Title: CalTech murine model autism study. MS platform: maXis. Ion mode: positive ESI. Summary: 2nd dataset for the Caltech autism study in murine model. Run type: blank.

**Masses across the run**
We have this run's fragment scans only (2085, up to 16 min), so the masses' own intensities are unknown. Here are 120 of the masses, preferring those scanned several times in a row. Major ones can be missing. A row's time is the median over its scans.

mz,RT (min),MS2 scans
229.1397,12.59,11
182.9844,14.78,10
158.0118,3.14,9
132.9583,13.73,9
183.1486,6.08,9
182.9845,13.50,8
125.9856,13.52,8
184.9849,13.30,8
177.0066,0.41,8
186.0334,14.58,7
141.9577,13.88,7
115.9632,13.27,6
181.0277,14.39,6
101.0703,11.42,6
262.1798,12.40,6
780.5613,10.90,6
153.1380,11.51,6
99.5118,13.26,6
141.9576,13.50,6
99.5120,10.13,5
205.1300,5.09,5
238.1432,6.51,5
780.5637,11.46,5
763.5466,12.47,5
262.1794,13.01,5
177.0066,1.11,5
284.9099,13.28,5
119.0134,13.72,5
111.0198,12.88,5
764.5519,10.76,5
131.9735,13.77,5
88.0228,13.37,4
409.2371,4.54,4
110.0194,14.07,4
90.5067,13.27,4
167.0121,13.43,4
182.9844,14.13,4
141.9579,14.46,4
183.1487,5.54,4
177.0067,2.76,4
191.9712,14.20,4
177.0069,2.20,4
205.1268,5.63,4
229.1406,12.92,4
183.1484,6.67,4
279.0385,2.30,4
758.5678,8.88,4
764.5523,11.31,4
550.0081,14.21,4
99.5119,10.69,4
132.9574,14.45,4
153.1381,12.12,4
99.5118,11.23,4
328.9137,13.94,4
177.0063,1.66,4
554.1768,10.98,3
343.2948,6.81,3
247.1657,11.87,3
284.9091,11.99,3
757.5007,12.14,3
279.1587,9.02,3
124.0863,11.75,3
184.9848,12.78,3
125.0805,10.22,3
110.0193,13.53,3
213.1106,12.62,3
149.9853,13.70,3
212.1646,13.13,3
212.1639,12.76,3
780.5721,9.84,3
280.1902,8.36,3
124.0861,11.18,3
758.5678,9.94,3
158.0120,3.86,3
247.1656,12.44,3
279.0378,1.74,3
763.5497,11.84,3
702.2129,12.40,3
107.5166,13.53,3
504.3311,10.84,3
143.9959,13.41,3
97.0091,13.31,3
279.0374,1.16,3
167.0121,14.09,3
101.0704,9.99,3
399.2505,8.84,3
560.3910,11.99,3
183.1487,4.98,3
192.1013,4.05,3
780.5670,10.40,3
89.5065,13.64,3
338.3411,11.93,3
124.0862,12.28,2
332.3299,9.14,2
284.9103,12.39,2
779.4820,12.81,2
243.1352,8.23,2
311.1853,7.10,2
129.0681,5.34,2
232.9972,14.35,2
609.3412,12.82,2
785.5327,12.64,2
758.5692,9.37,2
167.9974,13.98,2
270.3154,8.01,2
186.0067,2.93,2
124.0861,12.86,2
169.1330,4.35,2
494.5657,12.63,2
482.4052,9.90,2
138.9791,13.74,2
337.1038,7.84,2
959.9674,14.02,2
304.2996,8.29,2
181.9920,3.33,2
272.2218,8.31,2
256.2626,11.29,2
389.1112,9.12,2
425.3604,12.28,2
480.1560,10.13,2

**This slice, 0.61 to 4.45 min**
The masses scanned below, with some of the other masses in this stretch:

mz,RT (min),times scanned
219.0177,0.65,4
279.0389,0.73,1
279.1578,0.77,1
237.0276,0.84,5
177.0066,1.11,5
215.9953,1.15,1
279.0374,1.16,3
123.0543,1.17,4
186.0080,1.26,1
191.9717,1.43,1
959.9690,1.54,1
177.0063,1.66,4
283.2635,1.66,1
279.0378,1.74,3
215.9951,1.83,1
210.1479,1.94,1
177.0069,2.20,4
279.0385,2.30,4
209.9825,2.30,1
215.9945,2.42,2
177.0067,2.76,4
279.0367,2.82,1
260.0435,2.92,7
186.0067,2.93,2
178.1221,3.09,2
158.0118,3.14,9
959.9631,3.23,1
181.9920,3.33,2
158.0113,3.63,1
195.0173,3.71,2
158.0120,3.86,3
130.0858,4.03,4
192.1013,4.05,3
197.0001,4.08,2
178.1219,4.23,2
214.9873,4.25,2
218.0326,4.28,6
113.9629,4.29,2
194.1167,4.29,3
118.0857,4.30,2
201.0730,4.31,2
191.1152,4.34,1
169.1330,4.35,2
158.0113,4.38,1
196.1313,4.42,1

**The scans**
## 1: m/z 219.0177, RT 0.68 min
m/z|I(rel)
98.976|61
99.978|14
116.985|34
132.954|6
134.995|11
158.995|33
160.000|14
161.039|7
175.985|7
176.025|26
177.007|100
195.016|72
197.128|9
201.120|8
Reads as metal adduct ion. Estimated probability 0.79.

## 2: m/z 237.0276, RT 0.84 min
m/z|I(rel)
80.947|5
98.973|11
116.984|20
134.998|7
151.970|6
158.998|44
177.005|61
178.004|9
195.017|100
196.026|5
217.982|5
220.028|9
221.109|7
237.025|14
Reads as metal adduct ion. Estimated probability 0.62.

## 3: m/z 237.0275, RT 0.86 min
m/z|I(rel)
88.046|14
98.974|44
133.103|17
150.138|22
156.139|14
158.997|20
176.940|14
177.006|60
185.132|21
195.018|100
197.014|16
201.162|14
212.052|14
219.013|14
Reads as metal adduct ion. This scan alone may not settle the call. Estimated probability 0.79.

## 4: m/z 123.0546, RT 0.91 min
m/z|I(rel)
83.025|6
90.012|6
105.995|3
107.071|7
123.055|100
Best ion formula, uncertain: C6H7N2O+. This scan alone may not settle the call.

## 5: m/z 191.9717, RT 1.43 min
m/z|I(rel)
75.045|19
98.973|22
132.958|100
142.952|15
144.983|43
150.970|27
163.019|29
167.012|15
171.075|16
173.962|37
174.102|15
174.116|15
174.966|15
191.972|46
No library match. Formula: undetermined. Mass differences fit H2O to 173.962.

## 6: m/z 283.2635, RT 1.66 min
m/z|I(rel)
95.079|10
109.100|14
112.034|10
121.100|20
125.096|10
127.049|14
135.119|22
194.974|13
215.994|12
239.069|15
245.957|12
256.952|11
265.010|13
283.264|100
Ion C18H35O2+, likely [M+H]+ of C18H34O2; structure open.

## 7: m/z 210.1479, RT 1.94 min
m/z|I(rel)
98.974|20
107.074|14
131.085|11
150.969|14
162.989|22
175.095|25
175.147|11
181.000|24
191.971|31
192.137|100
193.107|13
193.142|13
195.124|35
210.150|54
Best ion formula, uncertain: C12H20NO2+.

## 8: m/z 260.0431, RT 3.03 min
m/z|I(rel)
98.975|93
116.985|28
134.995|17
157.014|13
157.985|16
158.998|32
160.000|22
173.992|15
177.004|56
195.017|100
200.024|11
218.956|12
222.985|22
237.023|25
Reads as calcium adduct ion (CaC8H14NO6+). This scan alone may not settle the call. Estimated probability 0.81.

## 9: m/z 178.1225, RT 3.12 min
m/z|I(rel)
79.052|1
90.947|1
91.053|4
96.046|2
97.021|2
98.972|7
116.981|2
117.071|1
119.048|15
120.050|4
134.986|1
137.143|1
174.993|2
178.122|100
Ion formula C11H16NO+; adduct and structure open. Estimated probability 0.98.
Assigned peaks:
- m/z 91.053 C7H7+ loss of C4H9NO
- m/z 117.071 C9H9+ loss of C2H7NO
- m/z 119.048 C8H7O+ loss of C3H9N
- m/z 178.122 precursor

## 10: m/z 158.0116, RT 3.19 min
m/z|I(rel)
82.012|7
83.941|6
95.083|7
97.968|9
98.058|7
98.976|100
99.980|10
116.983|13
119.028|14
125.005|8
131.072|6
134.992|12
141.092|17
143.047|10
Ion formula C2H8NO5S+; adduct and structure open. This ion alone may not settle the call. Estimated probability 0.94.
Assigned peaks:
- m/z 98.976 H3O4S+ loss of C2H5NO

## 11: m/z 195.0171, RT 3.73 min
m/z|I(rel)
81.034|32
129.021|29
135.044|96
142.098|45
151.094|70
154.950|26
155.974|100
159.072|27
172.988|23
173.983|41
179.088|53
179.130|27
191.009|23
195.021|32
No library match. Formula: undetermined.

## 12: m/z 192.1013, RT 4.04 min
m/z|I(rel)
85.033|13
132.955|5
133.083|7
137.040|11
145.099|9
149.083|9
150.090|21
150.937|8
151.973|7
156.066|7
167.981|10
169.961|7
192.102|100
Best ion formula, uncertain: C11H14NO2+.

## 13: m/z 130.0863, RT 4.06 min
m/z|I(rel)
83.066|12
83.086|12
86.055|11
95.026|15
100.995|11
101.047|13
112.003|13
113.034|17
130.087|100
Ion C6H12NO2+, likely [M+H]+ of C6H11NO2; structure open.

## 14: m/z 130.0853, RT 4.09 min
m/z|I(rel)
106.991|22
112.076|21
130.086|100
Best ion formula, uncertain: C6H12NO2+. This scan alone may not settle the call.

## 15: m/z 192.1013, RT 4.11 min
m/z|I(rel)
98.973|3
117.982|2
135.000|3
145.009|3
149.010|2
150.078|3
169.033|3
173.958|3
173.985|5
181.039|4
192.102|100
Best ion formula, uncertain: C11H14NO2+. This scan alone may not settle the call.

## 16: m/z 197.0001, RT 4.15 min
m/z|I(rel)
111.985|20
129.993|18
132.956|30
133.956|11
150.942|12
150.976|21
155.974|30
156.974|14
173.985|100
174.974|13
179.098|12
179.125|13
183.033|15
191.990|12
Reads as inorganic or metal-containing ion. This scan alone may not settle the call. Estimated probability 0.77.

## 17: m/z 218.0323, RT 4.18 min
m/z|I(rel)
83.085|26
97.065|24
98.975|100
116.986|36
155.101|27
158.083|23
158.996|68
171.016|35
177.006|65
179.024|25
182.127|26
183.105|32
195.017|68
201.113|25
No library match. Formula: undetermined.

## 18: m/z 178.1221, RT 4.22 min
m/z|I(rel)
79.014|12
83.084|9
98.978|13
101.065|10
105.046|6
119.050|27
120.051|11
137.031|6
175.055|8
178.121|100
Best ion formula, uncertain: C11H16NO+.

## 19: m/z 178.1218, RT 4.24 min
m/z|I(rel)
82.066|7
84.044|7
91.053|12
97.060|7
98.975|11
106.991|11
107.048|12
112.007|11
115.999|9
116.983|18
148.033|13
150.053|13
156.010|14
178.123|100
Best ion formula, uncertain: C11H16NO+. This scan alone may not settle the call.

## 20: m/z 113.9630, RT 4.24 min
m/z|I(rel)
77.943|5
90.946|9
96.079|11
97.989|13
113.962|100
Reads as inorganic or metal-containing ion. This scan alone may not settle the call. Estimated probability 0.73.

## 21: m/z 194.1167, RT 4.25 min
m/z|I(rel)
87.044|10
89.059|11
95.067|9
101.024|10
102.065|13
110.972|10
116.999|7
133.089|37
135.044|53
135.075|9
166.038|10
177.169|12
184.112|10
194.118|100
Ion C11H16NO2+, likely [M+H]+ of C11H15NO2; structure open.

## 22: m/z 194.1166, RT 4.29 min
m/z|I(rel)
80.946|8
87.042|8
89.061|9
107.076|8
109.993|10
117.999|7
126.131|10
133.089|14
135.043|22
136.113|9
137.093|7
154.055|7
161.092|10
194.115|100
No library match. Formula: undetermined. Mass differences fit C3H9N to 135.043.

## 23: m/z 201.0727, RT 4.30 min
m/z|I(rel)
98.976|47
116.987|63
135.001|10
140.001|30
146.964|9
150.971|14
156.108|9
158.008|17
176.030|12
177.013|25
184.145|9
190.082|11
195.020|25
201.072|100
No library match. Formula: undetermined.

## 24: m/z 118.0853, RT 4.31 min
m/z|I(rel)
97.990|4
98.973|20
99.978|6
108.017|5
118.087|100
Best ion formula, uncertain: C5H12NO2+. This scan alone may not settle the call.

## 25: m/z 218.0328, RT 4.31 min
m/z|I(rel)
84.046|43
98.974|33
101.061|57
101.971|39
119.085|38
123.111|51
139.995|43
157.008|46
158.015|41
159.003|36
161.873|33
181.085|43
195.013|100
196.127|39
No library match. Formula: undetermined.

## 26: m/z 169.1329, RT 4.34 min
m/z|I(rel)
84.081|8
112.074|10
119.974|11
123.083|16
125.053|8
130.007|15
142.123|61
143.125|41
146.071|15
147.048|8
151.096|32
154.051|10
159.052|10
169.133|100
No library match. Formula: undetermined. Mass differences fit HCN to 142.123.

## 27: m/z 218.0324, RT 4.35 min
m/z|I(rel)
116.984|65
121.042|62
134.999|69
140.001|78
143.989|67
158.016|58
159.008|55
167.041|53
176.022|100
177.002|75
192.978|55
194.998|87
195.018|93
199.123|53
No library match. Formula: undetermined. Mass differences fit C2H2O to 176.022.

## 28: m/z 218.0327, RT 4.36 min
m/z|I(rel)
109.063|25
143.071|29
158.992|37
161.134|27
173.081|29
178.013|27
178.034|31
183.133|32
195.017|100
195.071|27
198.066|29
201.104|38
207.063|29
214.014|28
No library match. Formula: undetermined.

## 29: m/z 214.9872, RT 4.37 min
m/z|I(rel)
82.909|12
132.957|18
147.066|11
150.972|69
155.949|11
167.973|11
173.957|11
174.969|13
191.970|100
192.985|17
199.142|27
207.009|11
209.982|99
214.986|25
Reads as inorganic or metal-containing ion. This scan alone may not settle the call. Estimated probability 0.78.

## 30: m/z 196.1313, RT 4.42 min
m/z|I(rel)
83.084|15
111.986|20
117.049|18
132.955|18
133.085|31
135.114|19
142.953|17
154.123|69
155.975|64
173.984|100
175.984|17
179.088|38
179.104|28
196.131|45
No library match. Formula: undetermined. Mass differences fit NH3 to 179.104.

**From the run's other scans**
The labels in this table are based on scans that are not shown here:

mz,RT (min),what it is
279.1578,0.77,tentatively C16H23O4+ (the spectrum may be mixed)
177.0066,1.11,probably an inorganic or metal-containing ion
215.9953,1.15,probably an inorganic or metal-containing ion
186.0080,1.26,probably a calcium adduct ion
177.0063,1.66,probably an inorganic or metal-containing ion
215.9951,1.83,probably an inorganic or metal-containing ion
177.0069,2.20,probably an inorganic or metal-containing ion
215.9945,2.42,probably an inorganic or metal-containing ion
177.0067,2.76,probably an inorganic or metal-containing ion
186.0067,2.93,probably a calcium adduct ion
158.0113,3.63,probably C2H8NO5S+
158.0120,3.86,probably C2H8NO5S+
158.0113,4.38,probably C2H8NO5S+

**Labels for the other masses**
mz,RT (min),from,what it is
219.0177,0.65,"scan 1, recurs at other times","probably a metal adduct ion (perhaps background, or a peak's tail)"
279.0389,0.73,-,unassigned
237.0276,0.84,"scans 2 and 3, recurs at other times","probably a metal adduct ion (perhaps background, or a peak's tail)"
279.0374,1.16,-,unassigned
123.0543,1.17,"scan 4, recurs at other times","tentatively C6H7N2O+ (perhaps background, or a peak's tail)"
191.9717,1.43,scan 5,unassigned
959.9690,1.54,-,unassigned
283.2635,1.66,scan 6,probably C18H34O2 [M+H]+
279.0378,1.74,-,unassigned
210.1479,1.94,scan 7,tentatively C12H20NO2+
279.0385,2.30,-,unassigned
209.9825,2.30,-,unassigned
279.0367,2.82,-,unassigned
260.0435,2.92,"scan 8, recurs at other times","probably a calcium adduct ion (perhaps background, or a peak's tail)"
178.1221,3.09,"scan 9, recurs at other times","C11H16NO+ (perhaps background, or a peak's tail)"
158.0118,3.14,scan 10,probably C2H8NO5S+
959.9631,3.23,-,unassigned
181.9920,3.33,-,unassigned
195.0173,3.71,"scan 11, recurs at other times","unassigned (perhaps background, or a peak's tail)"
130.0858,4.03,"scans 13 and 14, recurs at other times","probably C6H11NO2 [M+H]+ (perhaps background, or a peak's tail)"
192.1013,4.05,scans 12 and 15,tentatively C11H14NO2+
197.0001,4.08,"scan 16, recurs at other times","probably an inorganic or metal-containing ion (perhaps background, or a peak's tail)"
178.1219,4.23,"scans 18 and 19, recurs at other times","tentatively C11H16NO+ (perhaps background, or a peak's tail)"
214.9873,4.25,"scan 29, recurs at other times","probably an inorganic or metal-containing ion (perhaps background, or a peak's tail)"
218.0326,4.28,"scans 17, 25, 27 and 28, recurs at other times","unassigned (perhaps background, or a peak's tail)"
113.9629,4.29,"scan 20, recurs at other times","probably an inorganic or metal-containing ion (perhaps background, or a peak's tail)"
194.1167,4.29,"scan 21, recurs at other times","probably C11H15NO2 [M+H]+ (perhaps background, or a peak's tail)"
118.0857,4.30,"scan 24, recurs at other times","tentatively C5H12NO2+ (perhaps background, or a peak's tail)"
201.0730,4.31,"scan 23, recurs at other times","unassigned (perhaps background, or a peak's tail)"
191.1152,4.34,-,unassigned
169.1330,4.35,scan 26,unassigned
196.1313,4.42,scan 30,unassigned